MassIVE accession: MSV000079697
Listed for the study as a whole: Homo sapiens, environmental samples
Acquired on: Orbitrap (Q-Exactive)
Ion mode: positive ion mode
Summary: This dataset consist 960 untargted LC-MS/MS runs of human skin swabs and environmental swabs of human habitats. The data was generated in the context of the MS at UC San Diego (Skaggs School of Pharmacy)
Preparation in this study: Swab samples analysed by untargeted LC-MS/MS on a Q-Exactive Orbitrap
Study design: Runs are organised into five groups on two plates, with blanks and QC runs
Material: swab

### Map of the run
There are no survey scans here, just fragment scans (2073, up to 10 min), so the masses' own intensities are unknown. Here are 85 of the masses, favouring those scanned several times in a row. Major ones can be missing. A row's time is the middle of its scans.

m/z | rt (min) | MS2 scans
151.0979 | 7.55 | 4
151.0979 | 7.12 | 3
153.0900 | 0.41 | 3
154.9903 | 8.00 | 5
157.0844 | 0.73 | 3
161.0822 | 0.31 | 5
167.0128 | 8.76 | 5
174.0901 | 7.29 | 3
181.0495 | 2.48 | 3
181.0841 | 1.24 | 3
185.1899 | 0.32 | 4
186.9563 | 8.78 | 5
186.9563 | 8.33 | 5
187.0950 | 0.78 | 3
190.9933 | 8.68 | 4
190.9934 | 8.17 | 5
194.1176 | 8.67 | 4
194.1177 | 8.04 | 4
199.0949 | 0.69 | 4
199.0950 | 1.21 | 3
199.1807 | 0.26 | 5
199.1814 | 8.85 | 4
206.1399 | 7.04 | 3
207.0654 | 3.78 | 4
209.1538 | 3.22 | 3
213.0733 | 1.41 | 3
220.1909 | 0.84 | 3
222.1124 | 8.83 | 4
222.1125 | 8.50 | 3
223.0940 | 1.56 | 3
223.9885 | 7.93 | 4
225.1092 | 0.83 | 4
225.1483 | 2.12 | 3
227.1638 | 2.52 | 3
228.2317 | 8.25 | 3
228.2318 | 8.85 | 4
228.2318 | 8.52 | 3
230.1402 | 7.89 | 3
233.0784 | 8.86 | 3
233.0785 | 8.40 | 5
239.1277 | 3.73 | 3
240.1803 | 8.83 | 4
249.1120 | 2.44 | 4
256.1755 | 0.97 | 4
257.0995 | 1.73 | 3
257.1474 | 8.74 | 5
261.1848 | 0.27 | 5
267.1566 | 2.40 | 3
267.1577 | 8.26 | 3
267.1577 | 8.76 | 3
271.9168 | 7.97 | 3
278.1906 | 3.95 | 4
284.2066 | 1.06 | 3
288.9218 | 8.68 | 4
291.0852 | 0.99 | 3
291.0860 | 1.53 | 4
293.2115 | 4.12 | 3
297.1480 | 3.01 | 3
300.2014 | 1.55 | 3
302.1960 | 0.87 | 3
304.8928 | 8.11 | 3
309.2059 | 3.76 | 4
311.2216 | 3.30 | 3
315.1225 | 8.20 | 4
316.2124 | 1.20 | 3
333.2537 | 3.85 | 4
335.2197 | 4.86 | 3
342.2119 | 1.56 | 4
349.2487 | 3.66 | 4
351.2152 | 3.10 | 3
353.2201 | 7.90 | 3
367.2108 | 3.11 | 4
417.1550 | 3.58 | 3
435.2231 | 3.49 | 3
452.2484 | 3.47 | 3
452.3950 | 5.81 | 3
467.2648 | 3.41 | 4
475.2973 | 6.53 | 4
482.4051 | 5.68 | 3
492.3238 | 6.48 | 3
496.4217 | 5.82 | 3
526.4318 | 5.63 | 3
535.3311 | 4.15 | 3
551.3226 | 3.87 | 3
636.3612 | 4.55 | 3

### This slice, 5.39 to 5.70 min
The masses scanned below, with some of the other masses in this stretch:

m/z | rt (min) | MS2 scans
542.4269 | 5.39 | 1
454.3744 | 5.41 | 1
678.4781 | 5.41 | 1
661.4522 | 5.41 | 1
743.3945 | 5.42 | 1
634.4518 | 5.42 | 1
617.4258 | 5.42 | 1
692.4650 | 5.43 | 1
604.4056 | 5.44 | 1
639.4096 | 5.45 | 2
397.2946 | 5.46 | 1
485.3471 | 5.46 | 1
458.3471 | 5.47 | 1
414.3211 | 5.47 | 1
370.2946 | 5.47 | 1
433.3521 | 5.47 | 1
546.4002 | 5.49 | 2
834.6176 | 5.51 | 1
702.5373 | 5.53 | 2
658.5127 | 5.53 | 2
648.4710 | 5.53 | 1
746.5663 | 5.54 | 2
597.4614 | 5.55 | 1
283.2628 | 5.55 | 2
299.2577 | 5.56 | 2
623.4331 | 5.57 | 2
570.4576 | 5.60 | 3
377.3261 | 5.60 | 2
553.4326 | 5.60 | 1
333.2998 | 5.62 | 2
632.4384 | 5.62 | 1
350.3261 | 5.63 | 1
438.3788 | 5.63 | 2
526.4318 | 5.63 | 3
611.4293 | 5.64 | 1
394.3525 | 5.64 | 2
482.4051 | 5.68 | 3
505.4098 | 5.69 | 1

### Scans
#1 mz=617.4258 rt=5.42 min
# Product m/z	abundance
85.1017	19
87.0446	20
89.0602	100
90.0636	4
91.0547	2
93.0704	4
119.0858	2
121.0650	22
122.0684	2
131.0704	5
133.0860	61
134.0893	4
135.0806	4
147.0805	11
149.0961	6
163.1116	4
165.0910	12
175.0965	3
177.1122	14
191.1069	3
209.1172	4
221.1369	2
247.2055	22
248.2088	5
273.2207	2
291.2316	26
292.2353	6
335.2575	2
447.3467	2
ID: [M+H]+ of C33H60O10: Nonoxynol-9, CCCCCCCCCc1ccc(OCCOCCOCCOCCOCCOCCOCCOCCOCCO)cc1, or an isomer much like it. Estimated probability 0.91. Class: Phenol ethers.
Chance of each structure for C33H60O10 [M+H]+: Nonoxynol-9, CCCCCCCCCc1ccc(OCCOCCOCCOCCOCCOCCOCCOCCOCCO)cc1: 38%; CCC(C)CC(C)(CC)c1ccc(OCCOCCOCCOCCOCCOCCOCCOCCOCCO)cc1: 13%; CCC(C)CCC(CC)c1ccc(OCCOCCOCCOCCOCCOCCOCCOCCOCCO)cc1: 9%; CCCCCCC(C)(C)c1ccc(OCCOCCOCCOCCOCCOCCOCCOCCOCCO)cc1: 6%; something else: 34%
Fragment ions: m/z 85.1017 C6H13+; m/z 87.0446 C4H7O2+; m/z 89.0602 C4H9O2+; m/z 121.0650 C8H9O+; m/z 131.0704 C6H11O3+; m/z 147.0805 C10H11O+; m/z 149.0961 C10H13O+; m/z 163.1116 C11H15O+; m/z 165.0910 C10H13O2+; m/z 177.1122 C8H17O4+; m/z 247.2055 C17H27O+; m/z 291.2316 C19H31O2+

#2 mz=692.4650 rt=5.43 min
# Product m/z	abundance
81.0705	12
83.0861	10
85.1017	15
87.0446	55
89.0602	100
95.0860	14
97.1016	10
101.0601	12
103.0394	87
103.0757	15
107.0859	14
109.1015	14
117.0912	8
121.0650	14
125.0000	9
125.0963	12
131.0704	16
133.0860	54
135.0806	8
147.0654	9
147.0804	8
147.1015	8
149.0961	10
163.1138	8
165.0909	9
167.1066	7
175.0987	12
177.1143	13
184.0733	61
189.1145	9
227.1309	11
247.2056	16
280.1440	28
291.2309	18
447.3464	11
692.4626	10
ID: The ion is best explained as C39H67NO7P+.
Fragment ions: m/z 81.0705 C6H9+; m/z 83.0861 C6H11+; m/z 85.1017 C6H13+; m/z 87.0446 C4H7O2+; m/z 95.0860 C7H11+; m/z 97.1016 C7H13+; m/z 101.0601 C5H9O2+; m/z 103.0394 C4H7O3+; m/z 103.0757 C5H11O2+; m/z 107.0859 C8H11+; m/z 109.1015 C8H13+; m/z 117.0912 C6H13O2+; m/z 121.0650 C8H9O+; m/z 125.0000 C2H6O4P+; m/z 125.0963 C8H13O+; m/z 131.0704 C6H11O3+; m/z 135.0806 C9H11O+; m/z 147.0654 C6H11O4+; m/z 147.0804 C10H11O+; m/z 147.1015 C7H15O3+; m/z 149.0961 C10H13O+; m/z 165.0909 C10H13O2+; m/z 167.1066 C10H15O2+; m/z 175.0987 C11H13NO+•; m/z 184.0733 C5H15NO4P+; m/z 227.1309 C15H17NO+•; m/z 247.2056 C17H27O+; m/z 291.2309 C19H31O2+; m/z 447.3464 C28H47O4+; m/z 692.4626 C39H67NO7P+ (precursor)

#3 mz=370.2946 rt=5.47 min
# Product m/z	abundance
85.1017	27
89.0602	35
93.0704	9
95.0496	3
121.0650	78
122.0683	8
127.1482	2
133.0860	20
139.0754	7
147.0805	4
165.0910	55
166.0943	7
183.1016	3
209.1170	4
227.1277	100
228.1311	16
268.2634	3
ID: Ion C21H40NO4+, likely [M+NH4]+ of C21H36O4; structure open. Estimated probability 0.98. Class: Phenol ethers.
Chance of each structure for C21H36O4 [M+NH4]+: CCCCCCC(C)(C)c1ccc(OCCOCCOCCO)cc1: 29%; something else: 71%
Fragment ions: m/z 85.1017 C6H13+; m/z 93.0704 C7H9+; m/z 121.0650 C8H9O+; m/z 139.0754 C8H11O2+; m/z 147.0805 C10H11O+; m/z 165.0910 C10H13O2+; m/z 227.1277 C12H19O4+ loss of C9H21N

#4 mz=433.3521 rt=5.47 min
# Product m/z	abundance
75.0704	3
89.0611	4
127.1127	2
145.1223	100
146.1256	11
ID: Ion formula C24H49O6+; adduct and structure open. Estimated probability 0.96.
Fragment ions: m/z 145.1223 C8H17O2+

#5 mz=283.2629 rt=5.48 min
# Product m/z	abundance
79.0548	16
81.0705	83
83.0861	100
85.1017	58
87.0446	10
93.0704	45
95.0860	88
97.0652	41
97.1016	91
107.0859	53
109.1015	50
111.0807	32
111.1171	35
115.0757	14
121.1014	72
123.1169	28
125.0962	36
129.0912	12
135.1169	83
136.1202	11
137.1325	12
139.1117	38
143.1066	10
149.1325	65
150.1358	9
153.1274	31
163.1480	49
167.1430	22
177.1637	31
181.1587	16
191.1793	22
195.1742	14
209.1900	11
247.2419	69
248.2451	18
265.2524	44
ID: Ion formula C18H35O2+; adduct and structure open. Estimated probability 1.00.
Fragment ions: m/z 79.0548 C6H7+; m/z 81.0705 C6H9+; m/z 83.0861 C6H11+; m/z 85.1017 C6H13+ loss of C12H22O2; m/z 87.0446 C4H7O2+ loss of C14H28; m/z 93.0704 C7H9+; m/z 95.0860 C7H11+ loss of C11H24O2; m/z 97.0652 C6H9O+ loss of C12H26O; m/z 97.1016 C7H13+ loss of C11H22O2; m/z 107.0859 C8H11+; m/z 109.1015 C8H13+ loss of C10H22O2; m/z 111.0807 C7H11O+ loss of C11H24O; m/z 111.1171 C8H15+ loss of C10H20O2; m/z 115.0757 C6H11O2+ loss of C12H24; m/z 121.1014 C9H13+; m/z 123.1169 C9H15+ loss of C9H20O2; m/z 125.0962 C8H13O+ loss of C10H22O; m/z 129.0912 C7H13O2+ loss of C11H22; m/z 135.1169 C10H15+; m/z 137.1325 C10H17+ loss of C8H18O2; m/z 139.1117 C9H15O+ loss of C9H20O; m/z 143.1066 C8H15O2+ loss of C10H20; m/z 149.1325 C11H17+; m/z 153.1274 C10H17O+ loss of C8H18O; m/z 167.1430 C11H19O+ loss of C7H16O; m/z 181.1587 C12H21O+ loss of C6H14O; m/z 195.1742 C13H23O+ loss of C5H12O; m/z 209.1900 C14H25O+ loss of C4H10O; m/z 247.2419 C18H31+ loss of 2 H2O; m/z 265.2524 C18H33O+ loss of H2O

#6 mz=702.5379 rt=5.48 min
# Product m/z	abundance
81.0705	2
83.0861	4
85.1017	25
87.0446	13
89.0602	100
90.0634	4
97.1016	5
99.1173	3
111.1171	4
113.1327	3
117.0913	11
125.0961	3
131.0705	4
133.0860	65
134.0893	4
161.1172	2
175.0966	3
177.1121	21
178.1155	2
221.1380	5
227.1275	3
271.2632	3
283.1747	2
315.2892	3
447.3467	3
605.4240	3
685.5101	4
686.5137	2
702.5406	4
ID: Ion C35H76NO12+, likely [M+NH4]+ of C35H72O12; structure open. Estimated probability 0.79. Class: Organooxygen compounds.
Chance of each structure for C35H72O12 [M+NH4]+: CCCCCCCCCCCCCOCCOCCOCCOCCOCCOCCOCCOCCOCCOCCOCCO: 47%; CC(C)CCCCCCCCCCOCCOCCOCCOCCOCCOCCOCCOCCOCCOCCOCCO: 4%; something else: 49%
Fragment ions: m/z 83.0861 C6H11+; m/z 85.1017 C6H13+; m/z 87.0446 C4H7O2+; m/z 89.0602 C4H9O2+; m/z 97.1016 C7H13+; m/z 111.1171 C8H15+; m/z 117.0913 C6H13O2+; m/z 131.0705 C6H11O3+; m/z 177.1121 C8H17O4+; m/z 221.1380 C10H21O5+; m/z 685.5101 C35H73O12+ loss of NH3; m/z 702.5406 C35H76NO12+ (precursor)

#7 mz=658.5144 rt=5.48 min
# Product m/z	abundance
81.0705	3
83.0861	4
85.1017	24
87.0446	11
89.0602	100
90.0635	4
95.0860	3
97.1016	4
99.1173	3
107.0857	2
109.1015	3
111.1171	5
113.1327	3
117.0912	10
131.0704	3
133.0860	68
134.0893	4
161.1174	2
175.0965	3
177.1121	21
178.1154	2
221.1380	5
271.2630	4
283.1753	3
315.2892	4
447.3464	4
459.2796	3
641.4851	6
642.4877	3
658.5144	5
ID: Tentatively C13-Alcohol-10-ethoxylate, CCCCCCCCCCCCCOCCOCCOCCOCCOCCOCCOCCOCCOCCOCCO or a related isomer (C33H68O11, [M+NH4]+). Estimated probability 0.52. Class: Organooxygen compounds.
Chance of each structure for C33H68O11 [M+NH4]+: C13-Alcohol-10-ethoxylate, CCCCCCCCCCCCCOCCOCCOCCOCCOCCOCCOCCOCCOCCOCCO: 41%; CC(C)CCCCCCCCCCOCCOCCOCCOCCOCCOCCOCCOCCOCCOCCO: 5%; something else: 54%
Fragment ions: m/z 83.0861 C6H11+; m/z 85.1017 C6H13+; m/z 87.0446 C4H7O2+; m/z 89.0602 C4H9O2+; m/z 97.1016 C7H13+; m/z 111.1171 C8H15+; m/z 117.0912 C6H13O2+; m/z 177.1121 C8H17O4+; m/z 221.1380 C10H21O5+; m/z 641.4851 C33H69O11+ loss of NH3; m/z 658.5144 C33H72NO11+ (precursor)

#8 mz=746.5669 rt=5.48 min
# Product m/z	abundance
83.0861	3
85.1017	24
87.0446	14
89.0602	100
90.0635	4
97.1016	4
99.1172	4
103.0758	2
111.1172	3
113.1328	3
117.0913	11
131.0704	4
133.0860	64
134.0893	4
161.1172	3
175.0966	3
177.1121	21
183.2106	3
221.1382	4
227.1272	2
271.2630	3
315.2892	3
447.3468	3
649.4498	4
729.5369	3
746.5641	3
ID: Tentatively CCCCCCCCCCCCCOCCOCCOCCOCCOCCOCCOCCOCCOCCOCCOCCOCCO or a related isomer (C37H76O13, [M+NH4]+). Estimated probability 0.51.
Chance of each structure for C37H76O13 [M+NH4]+: CCCCCCCCCCCCCOCCOCCOCCOCCOCCOCCOCCOCCOCCOCCOCCOCCO: 37%; CC(C)CCCCCCCCCCOCCOCCOCCOCCOCCOCCOCCOCCOCCOCCOCCOCCO: 4%; something else: 59%
Fragment ions: m/z 85.1017 C6H13+; m/z 87.0446 C4H7O2+; m/z 89.0602 C4H9O2+; m/z 117.0913 C6H13O2+; m/z 131.0704 C6H11O3+; m/z 177.1121 C8H17O4+; m/z 221.1382 C10H21O5+; m/z 746.5641 C37H80NO13+ (precursor)

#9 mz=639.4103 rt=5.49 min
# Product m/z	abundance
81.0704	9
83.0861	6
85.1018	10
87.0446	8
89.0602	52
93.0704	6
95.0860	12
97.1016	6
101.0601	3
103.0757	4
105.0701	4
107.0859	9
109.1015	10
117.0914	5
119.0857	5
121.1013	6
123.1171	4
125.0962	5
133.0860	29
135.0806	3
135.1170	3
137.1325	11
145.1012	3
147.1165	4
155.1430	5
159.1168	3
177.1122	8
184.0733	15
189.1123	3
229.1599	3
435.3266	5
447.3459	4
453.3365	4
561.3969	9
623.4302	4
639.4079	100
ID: Appears at about the same time as scan 1, and the two masses fit one molecule, C33H60O10, as [M+H]+ there and [M+Na]+ here. That would make the ion C33H60NaO10+.
Chance of each structure for C33H60O10 [M+Na]+: Nonoxynol-9, CCCCCCCCCc1ccc(OCCOCCOCCOCCOCCOCCOCCOCCOCCO)cc1: 23%; CCCCCCC(C)(C)c1ccc(OCCOCCOCCOCCOCCOCCOCCOCCOCCO)cc1: 9%; CCC(C)(C)CC(C)(C)c1ccc(OCCOCCOCCOCCOCCOCCOCCOCCOCCO)cc1 (in silico): 3%; something else: 65%
Fragment ions: m/z 81.0704 C6H9+; m/z 83.0861 C6H11+; m/z 85.1018 C6H13+; m/z 87.0446 C4H7O2+; m/z 89.0602 C4H9O2+; m/z 93.0704 C7H9+; m/z 95.0860 C7H11+; m/z 97.1016 C7H13+; m/z 101.0601 C5H9O2+; m/z 103.0757 C5H11O2+; m/z 105.0701 C8H9+; m/z 107.0859 C8H11+; m/z 109.1015 C8H13+; m/z 117.0914 C6H13O2+; m/z 119.0857 C9H11+; m/z 121.1013 C9H13+; m/z 123.1171 C9H15+; m/z 125.0962 C8H13O+; m/z 135.0806 C9H11O+; m/z 135.1170 C10H15+; m/z 137.1325 C10H17+; m/z 145.1012 C11H13+; m/z 147.1165 C11H15+; m/z 155.1430 C10H19O+; m/z 159.1168 C12H15+; m/z 177.1122 C8H17O4+; m/z 189.1123 C9H17O4+; m/z 229.1599 C16H21O+; m/z 435.3266 C30H43O2+; m/z 453.3365 C30H45O3+; m/z 639.4079 C33H60NaO10+ (precursor)

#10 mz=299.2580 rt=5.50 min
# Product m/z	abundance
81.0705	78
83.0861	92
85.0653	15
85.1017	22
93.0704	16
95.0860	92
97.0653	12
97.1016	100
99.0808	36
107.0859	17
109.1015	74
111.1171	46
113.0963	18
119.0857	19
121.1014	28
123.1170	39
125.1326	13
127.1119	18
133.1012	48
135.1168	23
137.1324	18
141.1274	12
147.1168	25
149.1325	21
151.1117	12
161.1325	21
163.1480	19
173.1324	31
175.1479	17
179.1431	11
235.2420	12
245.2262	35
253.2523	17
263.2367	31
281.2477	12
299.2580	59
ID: Ion formula C18H35O3+; adduct and structure open. Estimated probability 1.00.
Fragment ions: m/z 81.0705 C6H9+; m/z 83.0861 C6H11+; m/z 85.0653 C5H9O+; m/z 85.1017 C6H13+; m/z 93.0704 C7H9+; m/z 95.0860 C7H11+; m/z 97.0653 C6H9O+; m/z 97.1016 C7H13+; m/z 99.0808 C6H11O+; m/z 107.0859 C8H11+; m/z 109.1015 C8H13+ loss of C10H22O3; m/z 111.1171 C8H15+ loss of C10H20O3; m/z 113.0963 C7H13O+ loss of C11H22O2; m/z 119.0857 C9H11+; m/z 121.1014 C9H13+; m/z 123.1170 C9H15+ loss of C9H20O3; m/z 125.1326 C9H17+ loss of C9H18O3; m/z 127.1119 C8H15O+ loss of C10H20O2; m/z 135.1168 C10H15+; m/z 137.1324 C10H17+ loss of C8H18O3; m/z 141.1274 C9H17O+ loss of C9H18O2; m/z 147.1168 C11H15+; m/z 149.1325 C11H17+; m/z 151.1117 C10H15O+; m/z 161.1325 C12H17+; m/z 163.1480 C12H19+; m/z 235.2420 C17H31+ loss of CH2O2 + H2O; m/z 245.2262 C18H29+ loss of 3 H2O; m/z 253.2523 C17H33O+ loss of CH2O2; m/z 263.2367 C18H31O+ loss of 2 H2O; m/z 281.2477 C18H33O2+ loss of H2O; m/z 299.2580 C18H35O3+ (precursor)

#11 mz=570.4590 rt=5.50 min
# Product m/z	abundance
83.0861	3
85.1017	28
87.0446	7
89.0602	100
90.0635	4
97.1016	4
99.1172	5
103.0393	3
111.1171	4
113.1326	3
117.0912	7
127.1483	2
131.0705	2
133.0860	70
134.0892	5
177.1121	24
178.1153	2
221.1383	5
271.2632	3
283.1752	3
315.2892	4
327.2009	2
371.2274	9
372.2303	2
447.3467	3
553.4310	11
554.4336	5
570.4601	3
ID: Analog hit: Polidocanol | CCCCCCCCCCCCOCCOCCOCCOCCOCCOCCOCCOCCOCCO | [M+NH4]+ | delta -30.0106 | -CH2O. So [M+NH4]+ of C29H60O9. Treat the relationship as a lead only.
Fragment ions: m/z 83.0861 C6H11+; m/z 85.1017 C6H13+; m/z 87.0446 C4H7O2+; m/z 89.0602 C4H9O2+; m/z 97.1016 C7H13+; m/z 99.1172 C7H15+; m/z 111.1171 C8H15+; m/z 113.1326 C8H17+; m/z 117.0912 C6H13O2+; m/z 127.1483 C9H19+; m/z 131.0705 C6H11O3+; m/z 177.1121 C8H17O4+; m/z 221.1383 C10H21O5+; m/z 271.2632 C17H35O2+; m/z 283.1752 C12H27O7+; m/z 327.2009 C14H31O8+; m/z 371.2274 C16H35O9+ loss of C13H29N; m/z 553.4310 C29H61O9+ loss of NH3; m/z 570.4601 C29H64NO9+ (precursor)

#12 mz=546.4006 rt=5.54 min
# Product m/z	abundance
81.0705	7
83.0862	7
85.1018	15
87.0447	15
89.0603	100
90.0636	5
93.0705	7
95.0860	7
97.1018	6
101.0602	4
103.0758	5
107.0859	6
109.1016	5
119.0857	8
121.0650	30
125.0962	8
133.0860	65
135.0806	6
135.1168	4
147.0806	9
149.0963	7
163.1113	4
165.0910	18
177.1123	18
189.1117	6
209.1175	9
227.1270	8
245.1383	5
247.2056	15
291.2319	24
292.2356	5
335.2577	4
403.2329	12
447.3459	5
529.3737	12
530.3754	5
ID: Tentatively CCCCCCCCCc1ccc(OCCOCCOCCOCCOCCOCCOCCO)cc1 or a related isomer (C29H52O8, [M+NH4]+). Estimated probability 0.52. Class: Benzene and substituted derivatives.
Chance of each structure for C29H52O8 [M+NH4]+: CCCCCCCCCc1ccc(OCCOCCOCCOCCOCCOCCOCCO)cc1: 22%; CCCCCCC(C)(C)c1ccc(OCCOCCOCCOCCOCCOCCOCCO)cc1: 18%; something else: 60%
Fragment ions: m/z 81.0705 C6H9+; m/z 83.0862 C6H11+; m/z 85.1018 C6H13+; m/z 87.0447 C4H7O2+; m/z 93.0705 C7H9+; m/z 95.0860 C7H11+; m/z 97.1018 C7H13+; m/z 101.0602 C5H9O2+; m/z 103.0758 C5H11O2+; m/z 107.0859 C8H11+; m/z 109.1016 C8H13+; m/z 119.0857 C9H11+; m/z 121.0650 C8H9O+; m/z 125.0962 C8H13O+; m/z 135.0806 C9H11O+; m/z 135.1168 C10H15+; m/z 147.0806 C10H11O+; m/z 149.0963 C10H13O+; m/z 163.1113 C11H15O+; m/z 165.0910 C10H13O2+; m/z 189.1117 C9H17O4+; m/z 209.1175 C12H17O3+; m/z 227.1270 C12H19O4+; m/z 245.1383 C12H21O5+; m/z 247.2056 C17H27O+; m/z 291.2319 C19H31O2+; m/z 403.2329 C20H35O8+ loss of C9H21N; m/z 447.3459 C28H47O4+; m/z 529.3737 C29H53O8+ loss of NH3

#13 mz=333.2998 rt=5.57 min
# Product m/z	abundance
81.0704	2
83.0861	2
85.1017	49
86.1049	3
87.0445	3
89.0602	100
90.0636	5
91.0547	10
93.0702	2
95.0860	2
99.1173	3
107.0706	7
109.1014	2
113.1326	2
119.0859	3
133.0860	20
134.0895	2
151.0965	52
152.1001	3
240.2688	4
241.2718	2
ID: Ion formula C19H41O4+; adduct and structure open. Estimated probability 1.00. Class: Organooxygen compounds.
Fragment ions: m/z 85.1017 C6H13+; m/z 91.0547 C7H7+; m/z 107.0706 C4H11O3+; m/z 151.0965 C6H15O4+ loss of C13H26

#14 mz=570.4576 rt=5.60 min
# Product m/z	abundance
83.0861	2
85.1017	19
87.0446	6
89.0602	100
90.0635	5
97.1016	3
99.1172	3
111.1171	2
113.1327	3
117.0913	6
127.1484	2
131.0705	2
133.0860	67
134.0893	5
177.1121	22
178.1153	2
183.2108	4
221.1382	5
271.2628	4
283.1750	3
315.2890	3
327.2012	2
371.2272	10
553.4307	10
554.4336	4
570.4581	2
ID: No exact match. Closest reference: Polidocanol, CCCCCCCCCCCCOCCOCCOCCOCCOCCOCCOCCOCCOCCO ([M+NH4]+ 600.4681), shifted by -30.0106 (-CH2O). That gives C29H60O9 ([M+NH4]+). Treat the relationship as a lead only.
Fragment ions: m/z 83.0861 C6H11+; m/z 85.1017 C6H13+; m/z 87.0446 C4H7O2+; m/z 89.0602 C4H9O2+; m/z 97.1016 C7H13+; m/z 99.1172 C7H15+; m/z 111.1171 C8H15+; m/z 113.1327 C8H17+; m/z 117.0913 C6H13O2+; m/z 127.1484 C9H19+; m/z 131.0705 C6H11O3+; m/z 177.1121 C8H17O4+; m/z 183.2108 C13H27+; m/z 221.1382 C10H21O5+; m/z 271.2628 C17H35O2+; m/z 283.1750 C12H27O7+; m/z 327.2012 C14H31O8+; m/z 371.2272 C16H35O9+ loss of C13H29N; m/z 553.4307 C29H61O9+ loss of NH3; m/z 570.4581 C29H64NO9+ (precursor)

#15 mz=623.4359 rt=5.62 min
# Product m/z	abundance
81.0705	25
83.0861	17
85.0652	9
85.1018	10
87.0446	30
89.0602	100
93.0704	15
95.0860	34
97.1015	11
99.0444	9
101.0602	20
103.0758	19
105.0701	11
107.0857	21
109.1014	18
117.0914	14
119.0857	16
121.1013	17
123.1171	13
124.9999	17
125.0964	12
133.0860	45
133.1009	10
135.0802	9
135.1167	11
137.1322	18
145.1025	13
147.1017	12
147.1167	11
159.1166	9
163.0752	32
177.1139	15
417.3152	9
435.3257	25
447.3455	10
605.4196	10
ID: Fragments with one fitting formula: 159.1166 C12H15+, 147.1167 C11H15+, 147.1017 C7H15O3+, 137.1322 C10H17+, 135.1167 C10H15+, 125.0964 C8H13O+, 123.1171 C9H15+, 121.1013 C9H13+, 119.0857 C9H11+, 117.0914 C6H13O2+, 109.1014 C8H13+, 107.0857 C8H11+, 105.0701 C8H9+, 103.0758 C5H11O2+, 101.0602 C5H9O2+, 99.0444 C5H7O2+, 97.1015 C7H13+, 95.0860 C7H11+, 93.0704 C7H9+, 89.0602 C4H9O2+, 87.0446 C4H7O2+, 85.1018 C6H13+, 85.0652 C5H9O+, 83.0861 C6H11+, 81.0705 C6H9+. Possible markers: 89.0602 (polyethylene glycol unit).

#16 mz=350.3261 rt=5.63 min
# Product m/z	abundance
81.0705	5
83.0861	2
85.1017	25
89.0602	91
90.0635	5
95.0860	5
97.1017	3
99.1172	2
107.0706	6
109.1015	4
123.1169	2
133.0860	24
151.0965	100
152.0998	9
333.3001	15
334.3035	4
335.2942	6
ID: Tentatively 2-[2-(2-tridecoxyethoxy)ethoxy]ethanol, CCCCCCCCCCCCCOCCOCCOCCO or a related isomer (C19H40O4, [M+NH4]+). Estimated probability 0.56. Class: Organooxygen compounds.
Fragment ions: m/z 81.0705 C6H9+; m/z 85.1017 C6H13+; m/z 95.0860 C7H11+; m/z 107.0706 C4H11O3+; m/z 109.1015 C8H13+; m/z 151.0965 C6H15O4+ loss of C13H29N; m/z 333.3001 C19H41O4+ loss of NH3

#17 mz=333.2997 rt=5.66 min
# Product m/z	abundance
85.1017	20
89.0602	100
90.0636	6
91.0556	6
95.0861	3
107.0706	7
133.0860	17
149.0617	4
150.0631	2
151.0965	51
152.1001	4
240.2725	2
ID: Comes out with scan 16, and the two masses fit one molecule, C19H40O4, as [M+NH4]+ there and [M+H]+ here. Tentatively 2-[2-(2-tridecoxyethoxy)ethoxy]ethanol, CCCCCCCCCCCCCOCCOCCOCCO or a related isomer (C19H40O4, [M+H]+). Estimated probability 0.63. Class: Organooxygen compounds.
Fragment ions: m/z 85.1017 C6H13+; m/z 107.0706 C4H11O3+; m/z 151.0965 C6H15O4+ loss of C13H26

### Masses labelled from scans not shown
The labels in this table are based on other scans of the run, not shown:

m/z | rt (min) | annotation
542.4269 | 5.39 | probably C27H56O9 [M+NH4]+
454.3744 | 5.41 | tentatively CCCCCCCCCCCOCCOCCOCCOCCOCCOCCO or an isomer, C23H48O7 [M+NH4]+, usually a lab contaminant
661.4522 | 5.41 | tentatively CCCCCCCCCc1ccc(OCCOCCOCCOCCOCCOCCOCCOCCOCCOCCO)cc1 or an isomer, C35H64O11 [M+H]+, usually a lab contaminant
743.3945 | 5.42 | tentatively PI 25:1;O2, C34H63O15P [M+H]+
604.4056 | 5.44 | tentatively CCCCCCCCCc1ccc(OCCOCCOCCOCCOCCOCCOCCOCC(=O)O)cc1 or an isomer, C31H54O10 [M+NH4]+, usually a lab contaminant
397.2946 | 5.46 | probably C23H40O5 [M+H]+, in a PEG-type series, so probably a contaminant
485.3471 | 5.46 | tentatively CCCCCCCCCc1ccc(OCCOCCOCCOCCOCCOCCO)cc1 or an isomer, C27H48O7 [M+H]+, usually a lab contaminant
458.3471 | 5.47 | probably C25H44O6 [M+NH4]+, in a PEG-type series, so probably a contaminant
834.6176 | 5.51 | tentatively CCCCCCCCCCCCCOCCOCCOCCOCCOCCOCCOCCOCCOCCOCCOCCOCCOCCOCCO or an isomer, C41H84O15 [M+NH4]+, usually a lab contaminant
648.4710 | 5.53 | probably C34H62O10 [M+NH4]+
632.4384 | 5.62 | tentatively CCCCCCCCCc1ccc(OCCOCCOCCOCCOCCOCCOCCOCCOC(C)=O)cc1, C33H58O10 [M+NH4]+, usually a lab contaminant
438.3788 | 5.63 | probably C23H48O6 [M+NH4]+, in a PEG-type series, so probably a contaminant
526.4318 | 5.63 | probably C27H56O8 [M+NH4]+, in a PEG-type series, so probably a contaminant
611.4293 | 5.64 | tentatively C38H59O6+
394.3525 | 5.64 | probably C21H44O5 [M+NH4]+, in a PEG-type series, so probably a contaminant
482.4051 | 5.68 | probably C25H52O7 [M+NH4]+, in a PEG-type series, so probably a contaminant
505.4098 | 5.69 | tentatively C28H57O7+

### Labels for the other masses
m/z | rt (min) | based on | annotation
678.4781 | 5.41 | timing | probably [M+NH4]+ of the molecule that gives 661.4522 (C35H64O11), usually a lab contaminant
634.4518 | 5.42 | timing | probably [M+NH4]+ of the molecule that gives 617.4258 (Nonoxynol-9 or an isomer), usually a lab contaminant
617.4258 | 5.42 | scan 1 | Nonoxynol-9 or an isomer, C33H60O10 [M+H]+, usually a lab contaminant
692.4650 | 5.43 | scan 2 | C39H67NO7P+
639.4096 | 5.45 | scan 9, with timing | probably [M+Na]+ of the molecule that gives 617.4258 (Nonoxynol-9 or an isomer), usually a lab contaminant
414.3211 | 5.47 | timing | probably [M+NH4]+ of the molecule that gives 397.2946 (C23H40O5), in a PEG-type series, so probably a contaminant
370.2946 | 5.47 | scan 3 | probably C21H36O4 [M+NH4]+, in a PEG-type series, so probably a contaminant
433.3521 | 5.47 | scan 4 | C24H49O6+
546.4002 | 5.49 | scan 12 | tentatively CCCCCCCCCc1ccc(OCCOCCOCCOCCOCCOCCOCCO)cc1 or an isomer, C29H52O8 [M+NH4]+, usually a lab contaminant
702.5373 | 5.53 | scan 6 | probably C35H72O12 [M+NH4]+
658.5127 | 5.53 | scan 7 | tentatively C13-Alcohol-10-ethoxylate or an isomer, C33H68O11 [M+NH4]+, usually a lab contaminant
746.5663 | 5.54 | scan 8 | tentatively CCCCCCCCCCCCCOCCOCCOCCOCCOCCOCCOCCOCCOCCOCCOCCOCCO or an isomer, C37H76O13 [M+NH4]+, usually a lab contaminant
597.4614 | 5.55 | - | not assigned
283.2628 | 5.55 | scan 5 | C18H35O2+
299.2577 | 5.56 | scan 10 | C18H35O3+
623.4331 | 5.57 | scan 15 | not assigned
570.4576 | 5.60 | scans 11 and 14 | probably C29H60O9 [M+NH4]+, in a PEG-type series, so probably a contaminant
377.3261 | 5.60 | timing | probably [M+H]+ of the molecule that gives 394.3525 (C21H44O5), in a PEG-type series, so probably a contaminant
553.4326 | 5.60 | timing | probably [M+H]+ of the molecule that gives 570.4576 (C29H60O9), in a PEG-type series, so probably a contaminant
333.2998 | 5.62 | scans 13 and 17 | tentatively 2-[2-(2-tridecoxyethoxy)ethoxy]ethanol or an isomer, C19H40O4 [M+H]+, usually a lab contaminant
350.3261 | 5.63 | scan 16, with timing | probably [M+NH4]+ of the molecule that gives 333.2998 (tentatively 2-[2-(2-tridecoxyethoxy)ethoxy]ethanol or an isomer), usually a lab contaminant

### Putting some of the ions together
- At 5.41 min, 2 masses probably come from one molecule, tentatively CCCCCCCCCc1ccc(OCCOCCOCCOCCOCCOCCOCCOCCOCCOCCO)cc1 or an isomer (C35H64O11), usually a lab contaminant: 661.4522 [M+H]+ and 678.4781 [M+NH4]+.
- At 5.42 min, 3 masses probably come from one molecule, Nonoxynol-9 or an isomer (C33H60O10), usually a lab contaminant: 617.4258 [M+H]+, 639.4096 [M+Na]+ and 634.4518 [M+NH4]+.
- At 5.46 min, 2 masses probably come from one molecule, C23H40O5, in a PEG-type series, so probably a contaminant: 397.2946 [M+H]+ and 414.3211 [M+NH4]+.
- At 5.60 min, 2 masses probably come from one molecule, C29H60O9, in a PEG-type series, so probably a contaminant: 570.4576 [M+NH4]+ and 553.4326 [M+H]+.
- At 5.62 min, 2 masses probably come from one molecule, tentatively 2-[2-(2-tridecoxyethoxy)ethoxy]ethanol or an isomer (C19H40O4), usually a lab contaminant: 333.2998 [M+H]+ and 350.3261 [M+NH4]+.
- At 5.64 min, 2 masses probably come from one molecule, C21H44O5, in a PEG-type series, so probably a contaminant: 394.3525 [M+NH4]+ and 377.3261 [M+H]+.